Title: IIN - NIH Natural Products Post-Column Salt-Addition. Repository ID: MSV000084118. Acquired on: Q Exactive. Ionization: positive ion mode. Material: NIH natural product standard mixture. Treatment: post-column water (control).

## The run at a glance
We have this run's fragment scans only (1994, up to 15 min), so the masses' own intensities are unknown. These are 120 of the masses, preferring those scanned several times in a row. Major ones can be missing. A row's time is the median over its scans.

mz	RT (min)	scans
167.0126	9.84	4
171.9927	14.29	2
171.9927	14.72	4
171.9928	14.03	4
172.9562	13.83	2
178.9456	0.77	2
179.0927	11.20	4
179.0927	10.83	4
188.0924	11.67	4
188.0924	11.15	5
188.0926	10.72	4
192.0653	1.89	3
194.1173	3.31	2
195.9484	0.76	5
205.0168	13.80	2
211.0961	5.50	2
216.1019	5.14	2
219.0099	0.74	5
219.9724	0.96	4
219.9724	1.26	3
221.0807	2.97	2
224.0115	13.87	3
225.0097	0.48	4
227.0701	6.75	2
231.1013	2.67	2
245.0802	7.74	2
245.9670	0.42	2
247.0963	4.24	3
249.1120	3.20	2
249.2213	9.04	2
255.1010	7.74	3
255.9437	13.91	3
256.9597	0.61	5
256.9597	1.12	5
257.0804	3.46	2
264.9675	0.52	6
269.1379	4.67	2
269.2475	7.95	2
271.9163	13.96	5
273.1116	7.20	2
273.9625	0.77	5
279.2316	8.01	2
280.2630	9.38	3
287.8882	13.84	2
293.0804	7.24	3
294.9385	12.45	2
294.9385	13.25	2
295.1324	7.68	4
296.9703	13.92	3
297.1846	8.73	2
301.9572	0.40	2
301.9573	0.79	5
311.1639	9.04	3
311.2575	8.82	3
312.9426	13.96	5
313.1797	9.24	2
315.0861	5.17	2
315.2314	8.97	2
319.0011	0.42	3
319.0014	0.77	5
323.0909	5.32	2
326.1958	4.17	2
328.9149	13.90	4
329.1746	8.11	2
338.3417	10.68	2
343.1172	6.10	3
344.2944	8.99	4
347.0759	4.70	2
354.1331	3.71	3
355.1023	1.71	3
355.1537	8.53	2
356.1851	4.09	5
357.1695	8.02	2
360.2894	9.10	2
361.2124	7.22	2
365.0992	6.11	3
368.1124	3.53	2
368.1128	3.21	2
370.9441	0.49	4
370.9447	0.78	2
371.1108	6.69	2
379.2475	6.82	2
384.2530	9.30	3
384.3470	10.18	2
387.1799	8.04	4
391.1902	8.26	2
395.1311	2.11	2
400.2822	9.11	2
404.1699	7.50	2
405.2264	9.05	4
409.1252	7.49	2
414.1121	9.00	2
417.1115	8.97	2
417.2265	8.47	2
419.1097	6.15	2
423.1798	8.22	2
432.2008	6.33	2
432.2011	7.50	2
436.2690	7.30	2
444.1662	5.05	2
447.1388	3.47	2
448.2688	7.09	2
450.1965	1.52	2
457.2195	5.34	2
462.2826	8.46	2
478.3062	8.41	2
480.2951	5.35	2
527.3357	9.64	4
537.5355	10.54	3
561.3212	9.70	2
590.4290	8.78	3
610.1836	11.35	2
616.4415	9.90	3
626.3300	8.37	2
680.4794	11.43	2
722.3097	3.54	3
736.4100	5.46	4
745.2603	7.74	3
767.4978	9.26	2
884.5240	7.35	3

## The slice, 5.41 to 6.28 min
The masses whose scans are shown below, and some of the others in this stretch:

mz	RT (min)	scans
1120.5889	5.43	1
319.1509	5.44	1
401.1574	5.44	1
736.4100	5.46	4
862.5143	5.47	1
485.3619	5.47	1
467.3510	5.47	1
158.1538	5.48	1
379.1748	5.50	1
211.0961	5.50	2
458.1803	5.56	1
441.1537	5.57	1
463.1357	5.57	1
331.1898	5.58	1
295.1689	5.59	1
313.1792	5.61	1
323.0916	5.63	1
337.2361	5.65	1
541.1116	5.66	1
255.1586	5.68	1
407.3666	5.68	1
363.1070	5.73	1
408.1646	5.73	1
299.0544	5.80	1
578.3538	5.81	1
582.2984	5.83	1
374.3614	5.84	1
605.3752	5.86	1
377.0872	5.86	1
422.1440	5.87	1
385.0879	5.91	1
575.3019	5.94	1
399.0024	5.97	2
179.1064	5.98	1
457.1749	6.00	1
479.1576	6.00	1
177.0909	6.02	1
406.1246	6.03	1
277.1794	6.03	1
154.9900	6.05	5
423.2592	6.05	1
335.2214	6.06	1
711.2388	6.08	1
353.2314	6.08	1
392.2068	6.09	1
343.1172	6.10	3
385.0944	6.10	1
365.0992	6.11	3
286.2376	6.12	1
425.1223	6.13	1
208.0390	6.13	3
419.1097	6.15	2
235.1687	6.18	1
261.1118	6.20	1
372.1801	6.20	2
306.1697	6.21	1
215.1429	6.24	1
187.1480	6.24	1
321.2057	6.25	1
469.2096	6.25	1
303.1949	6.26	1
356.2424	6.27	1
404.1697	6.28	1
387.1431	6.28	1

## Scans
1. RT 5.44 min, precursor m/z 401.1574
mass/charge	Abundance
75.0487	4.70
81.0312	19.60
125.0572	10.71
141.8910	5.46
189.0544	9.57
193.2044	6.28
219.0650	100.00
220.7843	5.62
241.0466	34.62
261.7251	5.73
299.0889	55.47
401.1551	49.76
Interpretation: Tentatively COc1cc2oc(=O)ccc2cc1C(OC(=O)CC(C)C)C(O)C(C)(C)O (C20H26O7, [M+Na]+). Confidence 0.53. Likely class: Coumarins and derivatives.
Candidates for C20H26O7 [M+Na]+, with the chance of each:
  COc1cc2oc(=O)ccc2cc1C(OC(=O)CC(C)C)C(O)C(C)(C)O: 0.53
  COc1cc2oc(=O)ccc2cc1C(O)C(OC(=O)CC(C)C)C(C)(C)O: 0.17
  CCC(C)C(=O)OC(C(O)c1cc2ccc(=O)oc2cc1OC)C(C)(C)O: 0.03
  other: 0.27
Fragment ions:
  m/z 81.0312 C3H6NaO+
  m/z 125.0572 C5H10NaO2+
  m/z 189.0544 C11H9O3+
  m/z 219.0650 C12H11O4+
  m/z 241.0466 C12H10NaO4+
  m/z 299.0889 C15H16NaO5+
  m/z 401.1551 C20H26NaO7+ (precursor)

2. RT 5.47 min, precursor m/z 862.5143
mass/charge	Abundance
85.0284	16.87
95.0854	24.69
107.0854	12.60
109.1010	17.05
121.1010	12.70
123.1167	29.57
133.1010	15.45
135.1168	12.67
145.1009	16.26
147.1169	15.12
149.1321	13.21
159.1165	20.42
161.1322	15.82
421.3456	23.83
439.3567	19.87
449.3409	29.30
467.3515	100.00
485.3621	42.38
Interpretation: Ion C43H76NO16+, likely [M+NH4]+ of C43H72O16; structure open. Confidence 0.99. Likely class: Prenol lipids.
Candidates for C43H72O16 [M+NH4]+, with the chance of each:
  Cyclopassifloside III, CC(CCC(O)(COC1OC(CO)C(O)C(O)C1O)C(C)C)C1CCC2(C)C3CCC4C(C)(C(=O)OC5OC(CO)C(O)C(O)C5O)C(O)CC(O)C45CC35CCC12C: 0.17
  other: 0.83
Fragment ions:
  m/z 85.0284 C4H5O2+
  m/z 95.0854 C7H11+
  m/z 107.0854 C8H11+
  m/z 109.1010 C8H13+
  m/z 121.1010 C9H13+
  m/z 123.1167 C9H15+
  m/z 133.1010 C10H13+
  m/z 135.1168 C10H15+
  m/z 145.1009 C11H13+
  m/z 147.1169 C11H15+
  m/z 149.1321 C11H17+
  m/z 159.1165 C12H15+
  m/z 161.1322 C12H17+
  m/z 421.3456 C30H45O+
  m/z 439.3567 C30H47O2+
  m/z 449.3409 C31H45O2+
  m/z 467.3515 C31H47O3+
  m/z 485.3621 C31H49O4+

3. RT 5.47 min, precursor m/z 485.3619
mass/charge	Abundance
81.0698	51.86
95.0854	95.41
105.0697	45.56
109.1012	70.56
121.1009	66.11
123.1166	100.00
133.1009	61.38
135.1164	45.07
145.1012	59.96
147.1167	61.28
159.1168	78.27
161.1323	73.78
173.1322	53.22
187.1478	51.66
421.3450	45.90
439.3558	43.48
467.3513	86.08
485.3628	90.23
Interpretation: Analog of Platanic acid (CC(=O)C1CCC2(C(=O)O)CCC3(C)C(CCC4C5(C)CCC(O)C(C)(C)C5CCC43C)C12); mass difference +26.0157, +C2H2. Ion C31H49O4+, neutral C31H48O4. The link is tentative.
Fragment ions:
  m/z 81.0698 C6H9+
  m/z 95.0854 C7H11+
  m/z 105.0697 C8H9+
  m/z 109.1012 C8H13+
  m/z 121.1009 C9H13+
  m/z 123.1166 C9H15+
  m/z 133.1009 C10H13+
  m/z 135.1164 C10H15+
  m/z 145.1012 C11H13+
  m/z 147.1167 C11H15+
  m/z 159.1168 C12H15+
  m/z 161.1323 C12H17+
  m/z 173.1322 C13H17+
  m/z 187.1478 C14H19+
  m/z 421.3450 C30H45O+
  m/z 439.3558 C30H47O2+
  m/z 467.3513 C31H47O3+
  m/z 485.3628 C31H49O4+ (precursor)

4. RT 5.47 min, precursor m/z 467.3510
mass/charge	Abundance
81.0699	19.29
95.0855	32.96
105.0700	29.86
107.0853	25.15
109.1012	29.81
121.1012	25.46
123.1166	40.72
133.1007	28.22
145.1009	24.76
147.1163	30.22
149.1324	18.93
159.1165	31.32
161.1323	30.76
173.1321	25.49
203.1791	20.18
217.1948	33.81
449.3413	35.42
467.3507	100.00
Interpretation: Ion formula C31H47O3+; adduct and structure open. Confidence 0.99.
Fragment ions:
  m/z 81.0699 C6H9+
  m/z 95.0855 C7H11+
  m/z 105.0700 C8H9+
  m/z 107.0853 C8H11+
  m/z 109.1012 C8H13+
  m/z 121.1012 C9H13+
  m/z 123.1166 C9H15+
  m/z 133.1007 C10H13+
  m/z 145.1009 C11H13+
  m/z 147.1163 C11H15+
  m/z 149.1324 C11H17+
  m/z 159.1165 C12H15+
  m/z 161.1323 C12H17+
  m/z 173.1321 C13H17+
  m/z 203.1791 C15H23+
  m/z 217.1948 C16H25+
  m/z 449.3413 C31H45O2+
  m/z 467.3507 C31H47O3+ (precursor)

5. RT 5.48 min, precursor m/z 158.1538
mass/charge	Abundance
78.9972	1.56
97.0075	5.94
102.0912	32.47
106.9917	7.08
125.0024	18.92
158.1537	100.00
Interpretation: Ion C9H20NO+, likely [M+H]+ of C9H19NO; structure open. Confidence 0.83.
Fragment ions:
  m/z 102.0912 C5H12NO+
  m/z 158.1537 C9H20NO+ (precursor)

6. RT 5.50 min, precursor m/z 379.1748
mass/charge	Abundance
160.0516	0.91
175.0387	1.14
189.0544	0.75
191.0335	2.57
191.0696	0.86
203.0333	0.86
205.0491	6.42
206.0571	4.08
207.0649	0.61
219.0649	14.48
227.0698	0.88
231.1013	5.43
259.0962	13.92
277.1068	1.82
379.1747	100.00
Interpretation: Comes out with scan 1, and the two masses fit one molecule, C20H26O7, as [M+Na]+ there and [M+H]+ here. [M+H]+, C20H26O7, COc1cc2oc(=O)ccc2cc1C(OC(=O)CC(C)C)C(O)C(C)(C)O, [2,3-dihydroxy-1-(7-methoxy-2-oxochromen-6-yl)-3-methylbutyl] 3-methylbutanoate [IIN-based: Match] [level 2]. Compound class: Coumarins and derivatives.
Fragment ions:
  m/z 175.0387 C10H7O3+ from *c1cc2ccc(=O)oc2cc1OC
  m/z 189.0544 C11H9O3+
  m/z 191.0335 C10H7O4+
  m/z 191.0696 C11H11O3+
  m/z 203.0333 C11H7O4+
  m/z 205.0491 C11H9O4+
  m/z 206.0571 C11H10O4+•
  m/z 207.0649 C11H11O4+
  m/z 219.0649 C12H11O4+
  m/z 231.1013 C14H15O3+
  m/z 259.0962 C15H15O4+
  m/z 277.1068 C15H17O5+ from *C(c1cc2ccc(=O)oc2cc1OC)C(O)C(C)(C)O
  m/z 379.1747 C20H27O7+ (precursor)

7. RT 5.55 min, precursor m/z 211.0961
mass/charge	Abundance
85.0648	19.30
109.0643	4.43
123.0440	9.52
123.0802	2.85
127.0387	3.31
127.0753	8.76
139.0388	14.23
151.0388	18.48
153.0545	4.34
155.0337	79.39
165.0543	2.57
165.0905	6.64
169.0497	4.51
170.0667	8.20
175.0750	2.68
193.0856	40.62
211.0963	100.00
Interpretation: C11H14O4, [M+H]+: phlorisovalerophenone or an isomer (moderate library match). c1(O)cc(O)cc(O)c1C(=O)CC(C)C.
Fragment ions:
  m/z 109.0643 C7H9O+
  m/z 123.0440 C7H7O2+
  m/z 127.0387 C6H7O3+
  m/z 127.0753 C7H11O2+
  m/z 139.0388 C7H7O3+
  m/z 151.0388 C8H7O3+
  m/z 153.0545 C8H9O3+
  m/z 155.0337 C7H7O4+
  m/z 165.0543 C9H9O3+
  m/z 165.0905 C10H13O2+
  m/z 169.0497 C8H9O4+
  m/z 175.0750 C11H11O2+
  m/z 193.0856 C11H13O3+
  m/z 211.0963 C11H15O4+ (precursor)

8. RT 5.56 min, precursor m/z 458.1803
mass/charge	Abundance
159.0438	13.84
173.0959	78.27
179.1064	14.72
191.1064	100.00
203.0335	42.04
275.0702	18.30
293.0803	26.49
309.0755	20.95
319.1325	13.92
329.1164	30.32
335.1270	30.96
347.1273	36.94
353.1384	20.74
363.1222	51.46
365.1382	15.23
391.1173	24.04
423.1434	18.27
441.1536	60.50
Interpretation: [M+NH4]+, C24H24O8, COC(=O)C1(Cc2ccc(O)c(CC3OC3(C)C)c2)OC(=O)C(O)=C1c1ccc(O)cc1, Butyrolactone III [level 2].
Fragment ions:
  m/z 159.0438 C10H7O2+
  m/z 173.0959 C12H13O+
  m/z 179.1064 C11H15O2+ from *c1ccc(O)c(CC2OC2(C)C)c1
  m/z 191.1064 C12H15O2+ from *Cc1ccc(O)c(CC2OC2(C)C)c1
  m/z 203.0335 C11H7O4+
  m/z 293.0803 C18H13O4+
  m/z 309.0755 C18H13O5+
  m/z 319.1325 C21H19O3+
  m/z 329.1164 C22H17O3+
  m/z 335.1270 C21H19O4+
  m/z 347.1273 C22H19O4+
  m/z 353.1384 C21H21O5+
  m/z 363.1222 C22H19O5+
  m/z 365.1382 C22H21O5+
  m/z 391.1173 C23H19O6+
  m/z 423.1434 C24H23O7+
  m/z 441.1536 C24H25O8+

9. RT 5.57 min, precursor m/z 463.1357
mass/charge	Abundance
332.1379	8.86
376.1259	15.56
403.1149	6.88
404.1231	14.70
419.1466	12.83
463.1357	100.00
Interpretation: Comes out with scan 8, and the two masses fit one molecule, C24H24O8, as [M+NH4]+ there and [M+Na]+ here. The ion is then C24H24NaO8+.
Candidates for C24H24O8 [M+Na]+, with the chance of each:
  Butyrolactone III, COC(=O)C1(Cc2ccc(O)c(CC3OC3(C)C)c2)OC(=O)C(O)=C1c1ccc(O)cc1: 0.07
  Butyrolactone V, COC(=O)C1(Cc2ccc3c(c2)CC(O)C(C)(C)O3)OC(=O)C(O)=C1c1ccc(O)cc1: 0.06
  COC(=O)C1(Cc2ccc3c(c2)OC(C(C)(C)O)C3)OC(=O)C(O)=C1c1ccc(O)cc1: 0.04
  other: 0.83
Fragment ions:
  m/z 332.1379 C20H21NaO3+•
  m/z 403.1149 C22H20NaO6+
  m/z 404.1231 C22H21NaO6+•
  m/z 419.1466 C23H24NaO6+
  m/z 463.1357 C24H24NaO8+ (precursor)

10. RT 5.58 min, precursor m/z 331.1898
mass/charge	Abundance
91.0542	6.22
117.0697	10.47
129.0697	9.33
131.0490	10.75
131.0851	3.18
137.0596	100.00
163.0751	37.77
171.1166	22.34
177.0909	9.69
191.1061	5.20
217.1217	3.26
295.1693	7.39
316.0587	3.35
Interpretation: C20H26O4, seen as [M+H]+. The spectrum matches 1-(4-hydroxy-3-methoxyphenyl)-7-phenylheptane-3,5-diol, COc1cc(CCC(O)CC(O)CCc2ccccc2)ccc1O (MSI level 2).
Fragment ions:
  m/z 91.0542 C7H7+ benzyl/tropylium
  m/z 117.0697 C9H9+
  m/z 129.0697 C10H9+
  m/z 131.0490 C9H7O+
  m/z 131.0851 C10H11+
  m/z 137.0596 C8H9O2+ from *Cc1ccc(O)c(OC)c1
  m/z 163.0751 C10H11O2+
  m/z 171.1166 C13H15+
  m/z 177.0909 C11H13O2+
  m/z 191.1061 C12H15O2+
  m/z 217.1217 C14H17O2+
  m/z 295.1693 C20H23O2+

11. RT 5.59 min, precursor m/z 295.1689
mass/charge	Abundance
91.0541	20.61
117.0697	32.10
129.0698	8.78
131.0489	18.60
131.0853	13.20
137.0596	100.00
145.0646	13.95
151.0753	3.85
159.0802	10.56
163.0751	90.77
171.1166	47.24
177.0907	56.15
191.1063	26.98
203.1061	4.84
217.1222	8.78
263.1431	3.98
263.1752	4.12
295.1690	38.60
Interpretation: Appears at about the same time as scan 10, and the two masses fit one molecule, C20H26O4, as [M+H]+ there and [M+H-2H2O]+ here. The ion is then C20H23O2+.
Fragment ions:
  m/z 91.0541 C7H7+
  m/z 117.0697 C9H9+
  m/z 129.0698 C10H9+
  m/z 131.0489 C9H7O+
  m/z 131.0853 C10H11+
  m/z 137.0596 C8H9O2+
  m/z 145.0646 C10H9O+
  m/z 159.0802 C11H11O+
  m/z 163.0751 C10H11O2+
  m/z 171.1166 C13H15+
  m/z 177.0907 C11H13O2+
  m/z 191.1063 C12H15O2+
  m/z 203.1061 C13H15O2+
  m/z 217.1222 C14H17O2+
  m/z 295.1690 C20H23O2+ (precursor)

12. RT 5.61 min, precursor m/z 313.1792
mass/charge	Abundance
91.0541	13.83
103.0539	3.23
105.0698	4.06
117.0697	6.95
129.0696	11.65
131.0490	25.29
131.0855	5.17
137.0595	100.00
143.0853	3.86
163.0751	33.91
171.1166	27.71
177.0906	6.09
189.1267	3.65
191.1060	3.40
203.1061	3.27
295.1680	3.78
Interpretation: Elutes with scan 10, and the two masses fit one molecule, C20H26O4, as [M+H]+ there and [M+H-H2O]+ here. That would make the ion C20H25O3+.
Fragment ions:
  m/z 91.0541 C7H7+
  m/z 105.0698 C8H9+
  m/z 117.0697 C9H9+
  m/z 129.0696 C10H9+
  m/z 131.0490 C9H7O+
  m/z 131.0855 C10H11+
  m/z 137.0595 C8H9O2+
  m/z 163.0751 C10H11O2+
  m/z 171.1166 C13H15+
  m/z 177.0906 C11H13O2+

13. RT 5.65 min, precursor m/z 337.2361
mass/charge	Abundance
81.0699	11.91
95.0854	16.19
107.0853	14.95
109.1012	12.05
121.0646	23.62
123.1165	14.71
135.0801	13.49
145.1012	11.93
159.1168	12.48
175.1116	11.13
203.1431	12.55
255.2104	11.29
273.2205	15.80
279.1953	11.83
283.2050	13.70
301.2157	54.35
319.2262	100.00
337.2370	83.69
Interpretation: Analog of 5-[5-(acetyloxymethyl)-1,2,4a-trimethyl-7-oxo-3,4,8,8a-tetrahydro-2H-naphthalen-1-yl]-3-methylpentanoic acid (CC(=O)OCC1=CC(=O)CC2C1(C)CCC(C)C2(C)CCC(C)CC(=O)O); mass difference -42.0106, -C2H2O. So [M+H]+ of C20H32O4. Probably an acetyl group removed; the site is not known. The scaffold is a hypothesis.
Fragment ions:
  m/z 81.0699 C6H9+
  m/z 95.0854 C7H11+
  m/z 107.0853 C8H11+
  m/z 109.1012 C8H13+
  m/z 121.0646 C8H9O+
  m/z 123.1165 C9H15+
  m/z 135.0801 C9H11O+
  m/z 145.1012 C11H13+
  m/z 159.1168 C12H15+
  m/z 175.1116 C12H15O+
  m/z 203.1431 C14H19O+
  m/z 255.2104 C19H27+
  m/z 273.2205 C19H29O+
  m/z 283.2050 C20H27O+
  m/z 301.2157 C20H29O2+
  m/z 319.2262 C20H31O3+
  m/z 337.2370 C20H33O4+ (precursor)

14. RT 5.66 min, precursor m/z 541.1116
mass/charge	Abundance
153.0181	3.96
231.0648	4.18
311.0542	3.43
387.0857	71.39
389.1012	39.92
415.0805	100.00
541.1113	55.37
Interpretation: Putatively Volkensiflavone (C30H20O10, [M+H]+): O=C1c2c(O)cc(O)cc2OC(c2ccc(O)cc2)C1c1c(O)cc(O)c2c(=O)cc(-c3ccc(O)cc3)oc12. Compound class: Phenylpropanoids and polyketides / Flavonoids.
Fragment ions:
  m/z 153.0181 C7H5O4+
  m/z 231.0648 C13H11O4+
  m/z 311.0542 C17H11O6+
  m/z 387.0857 C23H15O6+
  m/z 389.1012 C23H17O6+
  m/z 415.0805 C24H15O7+
  m/z 541.1113 C30H21O10+ (precursor)

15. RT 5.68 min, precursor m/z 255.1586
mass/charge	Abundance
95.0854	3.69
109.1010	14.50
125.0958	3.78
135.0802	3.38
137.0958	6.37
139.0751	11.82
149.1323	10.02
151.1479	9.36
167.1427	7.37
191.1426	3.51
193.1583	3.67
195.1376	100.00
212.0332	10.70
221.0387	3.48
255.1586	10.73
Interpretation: Ion formula C14H23O4+; adduct and structure open. Confidence 0.99.
Fragment ions:
  m/z 109.1010 C8H13+
  m/z 137.0958 C9H13O+
  m/z 139.0751 C8H11O2+
  m/z 149.1323 C11H17+
  m/z 151.1479 C11H19+
  m/z 167.1427 C11H19O+
  m/z 195.1376 C12H19O2+
  m/z 255.1586 C14H23O4+ (precursor)

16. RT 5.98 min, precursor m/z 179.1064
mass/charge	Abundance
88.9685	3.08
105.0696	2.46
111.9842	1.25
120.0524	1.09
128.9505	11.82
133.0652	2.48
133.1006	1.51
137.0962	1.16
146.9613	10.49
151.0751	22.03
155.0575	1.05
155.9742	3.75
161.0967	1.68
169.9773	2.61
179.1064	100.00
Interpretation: Ion C11H15O2+, likely [M+H]+ of C11H14O2; structure open.

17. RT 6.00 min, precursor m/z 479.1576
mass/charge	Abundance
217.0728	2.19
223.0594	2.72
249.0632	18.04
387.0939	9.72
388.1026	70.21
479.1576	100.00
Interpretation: Ion C27H24N2NaO5+, likely [M+Na]+ of C27H24N2O5; structure open. Confidence 0.87.
Fragment ions:
  m/z 249.0632 C13H10N2NaO2+
  m/z 387.0939 C20H16N2NaO5+
  m/z 388.1026 C20H17N2NaO5+•
  m/z 479.1576 C27H24N2NaO5+ (precursor)

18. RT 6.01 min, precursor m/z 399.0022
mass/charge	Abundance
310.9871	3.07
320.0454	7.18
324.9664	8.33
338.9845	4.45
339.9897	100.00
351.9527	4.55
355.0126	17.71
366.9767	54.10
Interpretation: Ion C17H13Cl2O7+, likely [M+H]+ of C17H12Cl2O7; structure open. Confidence 0.95. Likely class: Benzofurans.
Candidates for C17H12Cl2O7 [M+H]+, with the chance of each:
  Geodin, COC(=O)C1=CC(=O)C=C(OC)C12Oc1c(Cl)c(C)c(Cl)c(O)c1C2=O: 0.27
  COC(=O)C1=CC(=O)C=C(C)C12Oc1c(Cl)c(OC)c(Cl)c(O)c1C2=O (in silico): 0.04
  other: 0.69
Fragment ions:
  m/z 324.9664 C14H7Cl2O5+
  m/z 339.9897 C15H10Cl2O5+•
  m/z 355.0126 C16H13Cl2O5+
  m/z 366.9767 C16H9Cl2O6+

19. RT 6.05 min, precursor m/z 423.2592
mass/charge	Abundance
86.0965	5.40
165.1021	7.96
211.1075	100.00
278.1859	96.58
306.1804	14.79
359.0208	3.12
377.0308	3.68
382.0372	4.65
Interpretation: [M+H]+ of C21H34N4O5; a weak lead is CCc1[nH]c(=O)c(C(C)C)nc1C(=O)NC(CC(C)C)C(=O)NC(C(=O)O)C(C)C or something close to it. Confidence 0.51.
Fragment ions:
  m/z 86.0965 C5H12N+
  m/z 165.1021 C9H13N2O+
  m/z 211.1075 C10H15N2O3+
  m/z 278.1859 C15H24N3O2+
  m/z 306.1804 C16H24N3O3+

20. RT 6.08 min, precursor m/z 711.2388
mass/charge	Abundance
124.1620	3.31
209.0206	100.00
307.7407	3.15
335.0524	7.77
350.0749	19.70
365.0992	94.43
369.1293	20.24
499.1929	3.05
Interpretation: Ranked ion formulas (unconfirmed): C35H44KO13+, score 0.23; C38H40NaO12+, score 0.14.

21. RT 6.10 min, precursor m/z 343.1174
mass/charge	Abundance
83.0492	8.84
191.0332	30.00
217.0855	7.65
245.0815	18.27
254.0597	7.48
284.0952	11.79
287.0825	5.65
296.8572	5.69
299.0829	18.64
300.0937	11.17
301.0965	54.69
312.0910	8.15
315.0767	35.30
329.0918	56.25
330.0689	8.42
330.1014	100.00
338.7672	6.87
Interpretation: Ion formula C19H19O6+; adduct and structure open. A better scan would help confirm this. Some main peaks are unassigned, so the spectrum may be mixed.

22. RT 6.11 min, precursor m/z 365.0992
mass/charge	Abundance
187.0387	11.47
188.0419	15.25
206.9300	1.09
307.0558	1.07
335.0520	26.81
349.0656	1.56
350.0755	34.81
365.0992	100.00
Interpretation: Ion C19H18NaO6+, likely [M+Na]+ of C19H18O6; structure open. Confidence 0.97.
Candidates for C19H18O6 [M+Na]+, with the chance of each:
  zapotin, COc1cccc(OC)c1-c1cc(=O)c2c(OC)c(OC)ccc2o1: 0.13
  COc1ccc(-c2coc3c(OC)c(OC)cc(OC)c3c2=O)cc1: 0.03
  6-Demethoxytangeretin, COc1ccc(-c2cc(=O)c3c(OC)cc(OC)c(OC)c3o2)cc1: 0.03
  other: 0.81
Fragment ions:
  m/z 187.0387 C11H7O3+
  m/z 335.0520 C17H12NaO6+
  m/z 350.0755 C18H15NaO6+•
  m/z 365.0992 C19H18NaO6+ (precursor)

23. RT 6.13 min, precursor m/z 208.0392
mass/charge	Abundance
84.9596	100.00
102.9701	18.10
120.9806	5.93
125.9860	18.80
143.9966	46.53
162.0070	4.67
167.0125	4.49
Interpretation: Likely calcium adduct ion: CaC7H10N3O2+. Confidence 0.80.

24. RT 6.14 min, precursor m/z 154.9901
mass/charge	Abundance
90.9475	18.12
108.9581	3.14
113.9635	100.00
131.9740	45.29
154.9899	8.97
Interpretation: Reads as inorganic or metal-containing ion. Confidence 0.80.

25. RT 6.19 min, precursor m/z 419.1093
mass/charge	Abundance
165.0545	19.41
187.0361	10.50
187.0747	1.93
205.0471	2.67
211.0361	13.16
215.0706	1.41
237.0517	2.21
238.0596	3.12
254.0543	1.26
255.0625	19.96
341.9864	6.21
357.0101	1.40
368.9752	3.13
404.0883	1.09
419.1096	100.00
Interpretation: Ion C22H20NaO7+, likely [M+Na]+ of C22H20O7; structure open. Confidence 0.98. Likely class: Azaphilones.
Fragment ions:
  m/z 165.0545 C9H9O3+
  m/z 187.0361 C9H8NaO3+
  m/z 187.0747 C12H11O2+
  m/z 205.0471 C9H10NaO4+
  m/z 211.0361 C11H8NaO3+
  m/z 215.0706 C13H11O3+
  m/z 237.0517 C13H10NaO3+
  m/z 238.0596 C13H11NaO3+•
  m/z 255.0625 C13H12NaO4+
  m/z 419.1096 C22H20NaO7+ (precursor)

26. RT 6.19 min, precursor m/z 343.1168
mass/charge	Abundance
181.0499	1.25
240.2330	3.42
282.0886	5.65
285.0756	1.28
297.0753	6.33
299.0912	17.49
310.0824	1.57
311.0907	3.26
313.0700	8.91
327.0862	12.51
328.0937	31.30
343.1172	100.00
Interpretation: Elutes with scan 22, and the two masses fit one molecule, C19H18O6, as [M+Na]+ there and [M+H]+ here. The ion is then C19H19O6+.
Candidates for C19H18O6 [M+H]+, with the chance of each:
  zapotin, COc1cccc(OC)c1-c1cc(=O)c2c(OC)c(OC)ccc2o1: 0.11
  other: 0.89
Fragment ions:
  m/z 181.0499 C9H9O4+
  m/z 282.0886 C17H14O4+•
  m/z 285.0756 C16H13O5+
  m/z 297.0753 C17H13O5+
  m/z 299.0912 C17H15O5+
  m/z 311.0907 C18H15O5+
  m/z 313.0700 C17H13O6+
  m/z 327.0862 C18H15O6+
  m/z 328.0937 C18H16O6+•
  m/z 343.1172 C19H19O6+ (precursor)

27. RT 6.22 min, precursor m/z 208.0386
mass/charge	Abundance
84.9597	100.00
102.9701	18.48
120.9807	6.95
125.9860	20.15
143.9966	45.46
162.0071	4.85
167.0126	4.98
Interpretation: Likely calcium adduct ion: CaC7H10N3O2+. Confidence 0.80.

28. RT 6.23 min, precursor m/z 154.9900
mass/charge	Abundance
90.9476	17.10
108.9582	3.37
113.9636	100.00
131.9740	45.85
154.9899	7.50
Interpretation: Reads as inorganic or metal-containing ion. Confidence 0.80.

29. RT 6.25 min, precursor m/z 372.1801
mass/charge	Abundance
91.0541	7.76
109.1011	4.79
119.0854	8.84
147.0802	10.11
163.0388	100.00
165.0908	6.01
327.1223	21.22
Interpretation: Ion formula C21H26NO5+; adduct and structure open. Confidence 0.98.
Fragment ions:
  m/z 91.0541 C7H7+
  m/z 109.1011 C8H13+
  m/z 119.0854 C9H11+
  m/z 147.0802 C10H11O+
  m/z 163.0388 C9H7O3+
  m/z 165.0908 C10H13O2+
  m/z 327.1223 C19H19O5+

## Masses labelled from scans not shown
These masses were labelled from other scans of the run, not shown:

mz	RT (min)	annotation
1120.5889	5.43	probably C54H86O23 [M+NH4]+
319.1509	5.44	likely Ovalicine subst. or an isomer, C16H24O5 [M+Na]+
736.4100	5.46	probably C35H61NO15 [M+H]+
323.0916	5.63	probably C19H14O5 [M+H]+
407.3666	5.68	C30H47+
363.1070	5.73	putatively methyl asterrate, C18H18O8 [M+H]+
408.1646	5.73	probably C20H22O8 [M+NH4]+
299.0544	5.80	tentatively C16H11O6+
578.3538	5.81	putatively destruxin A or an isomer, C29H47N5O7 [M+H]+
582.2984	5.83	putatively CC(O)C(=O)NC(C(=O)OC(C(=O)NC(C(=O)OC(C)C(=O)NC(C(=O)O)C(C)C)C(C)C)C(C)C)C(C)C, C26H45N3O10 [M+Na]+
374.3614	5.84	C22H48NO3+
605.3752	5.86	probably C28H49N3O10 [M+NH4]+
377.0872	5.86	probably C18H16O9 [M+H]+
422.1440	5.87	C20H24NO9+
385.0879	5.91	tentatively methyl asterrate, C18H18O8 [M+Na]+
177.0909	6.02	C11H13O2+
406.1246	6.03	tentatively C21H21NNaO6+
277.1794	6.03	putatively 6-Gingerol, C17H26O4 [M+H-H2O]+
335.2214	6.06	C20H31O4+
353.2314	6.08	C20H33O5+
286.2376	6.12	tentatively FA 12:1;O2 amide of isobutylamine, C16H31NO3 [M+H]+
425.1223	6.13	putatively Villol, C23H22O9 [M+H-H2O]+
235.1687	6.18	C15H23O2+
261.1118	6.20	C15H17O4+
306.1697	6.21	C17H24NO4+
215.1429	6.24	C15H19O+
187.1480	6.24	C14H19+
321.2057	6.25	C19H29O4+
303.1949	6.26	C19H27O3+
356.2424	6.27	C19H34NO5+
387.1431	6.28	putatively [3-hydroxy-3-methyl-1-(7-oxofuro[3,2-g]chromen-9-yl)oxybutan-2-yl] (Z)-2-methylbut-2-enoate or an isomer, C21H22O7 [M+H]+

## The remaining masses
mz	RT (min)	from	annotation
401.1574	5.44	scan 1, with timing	tentatively COc1cc2oc(=O)ccc2cc1C(OC(=O)CC(C)C)C(O)C(C)(C)O, C20H26O7 [M+Na]+, though it may just be [M+Na]+ of the molecule that gives 379.1748 (C20H26O7)
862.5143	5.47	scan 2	probably C43H72O16 [M+NH4]+
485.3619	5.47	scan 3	C31H49O4+
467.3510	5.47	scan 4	C31H47O3+
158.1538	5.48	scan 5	probably C9H19NO [M+H]+
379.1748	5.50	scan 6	putatively [2,3-dihydroxy-1-(7-methoxy-2-oxochromen-6-yl)-3-methylbutyl] 3-methylbutanoate [IIN-based: Match], C20H26O7 [M+H]+
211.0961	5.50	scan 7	tentatively phlorisovalerophenone or an isomer, C11H14O4 [M+H]+
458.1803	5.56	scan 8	putatively Butyrolactone III, C24H24O8 [M+NH4]+
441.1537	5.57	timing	probably [M+H]+ of the molecule that gives 458.1803 (putatively Butyrolactone III)
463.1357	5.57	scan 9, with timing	probably [M+Na]+ of the molecule that gives 458.1803 (putatively Butyrolactone III)
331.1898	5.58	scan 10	putatively 1-(4-hydroxy-3-methoxyphenyl)-7-phenylheptane-3,5-diol, C20H26O4 [M+H]+
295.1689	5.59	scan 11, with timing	probably [M+H-2H2O]+ of the molecule that gives 331.1898 (C20H26O4)
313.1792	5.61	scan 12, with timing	probably [M+H-H2O]+ of the molecule that gives 331.1898 (C20H26O4)
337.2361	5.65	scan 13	probably C20H32O4 [M+H]+
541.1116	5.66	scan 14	putatively Volkensiflavone, C30H20O10 [M+H]+
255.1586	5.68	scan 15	C14H23O4+
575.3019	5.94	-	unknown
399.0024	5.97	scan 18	probably C17H12Cl2O7 [M+H]+
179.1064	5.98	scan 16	probably C11H14O2 [M+H]+
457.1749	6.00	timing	probably [M+H]+ of the molecule that gives 479.1576 (C27H24N2O5)
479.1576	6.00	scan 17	probably C27H24N2O5 [M+Na]+
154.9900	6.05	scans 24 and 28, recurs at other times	probably an inorganic or metal-containing ion (perhaps background, or a peak's tail)
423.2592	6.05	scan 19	tentatively CCc1[nH]c(=O)c(C(C)C)nc1C(=O)NC(CC(C)C)C(=O)NC(C(=O)O)C(C)C or an isomer, C21H34N4O5 [M+H]+
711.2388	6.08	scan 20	unknown
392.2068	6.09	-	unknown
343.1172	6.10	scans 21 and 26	probably C19H18O6 [M+H]+
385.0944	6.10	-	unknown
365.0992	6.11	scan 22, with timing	probably [M+Na]+ of the molecule that gives 343.1172 (C19H18O6)
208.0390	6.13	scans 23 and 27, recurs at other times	probably a calcium adduct ion (perhaps background, or a peak's tail)
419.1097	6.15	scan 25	probably C22H20O7 [M+Na]+
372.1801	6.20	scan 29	C21H26NO5+
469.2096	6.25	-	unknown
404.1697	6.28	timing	probably [M+NH4]+ of the molecule that gives 387.1431 (C21H22O7)

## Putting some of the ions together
- At 5.56 min, 3 masses probably come from one molecule, putatively Butyrolactone III (C24H24O8): 458.1803 [M+NH4]+, 441.1537 [M+H]+ and 463.1357 [M+Na]+.
- At 5.58 min, 3 masses probably come from one molecule, putatively 1-(4-hydroxy-3-methoxyphenyl)-7-phenylheptane-3,5-diol (C20H26O4): 331.1898 [M+H]+, 313.1792 [M+H-H2O]+ and 295.1689 [M+H-2H2O]+.
- At 6.00 min, 2 masses probably come from one molecule, C27H24N2O5: 479.1576 [M+Na]+ and 457.1749 [M+H]+.
- At 6.10 min, 2 masses probably come from one molecule, C19H18O6: 343.1172 [M+H]+ and 365.0992 [M+Na]+.
- At 6.28 min, 2 masses probably come from one molecule, putatively [3-hydroxy-3-methyl-1-(7-oxofuro[3,2-g]chromen-9-yl)oxybutan-2-yl] (Z)-2-methylbut-2-enoate or an isomer (C21H22O7): 387.1431 [M+H]+ and 404.1697 [M+NH4]+.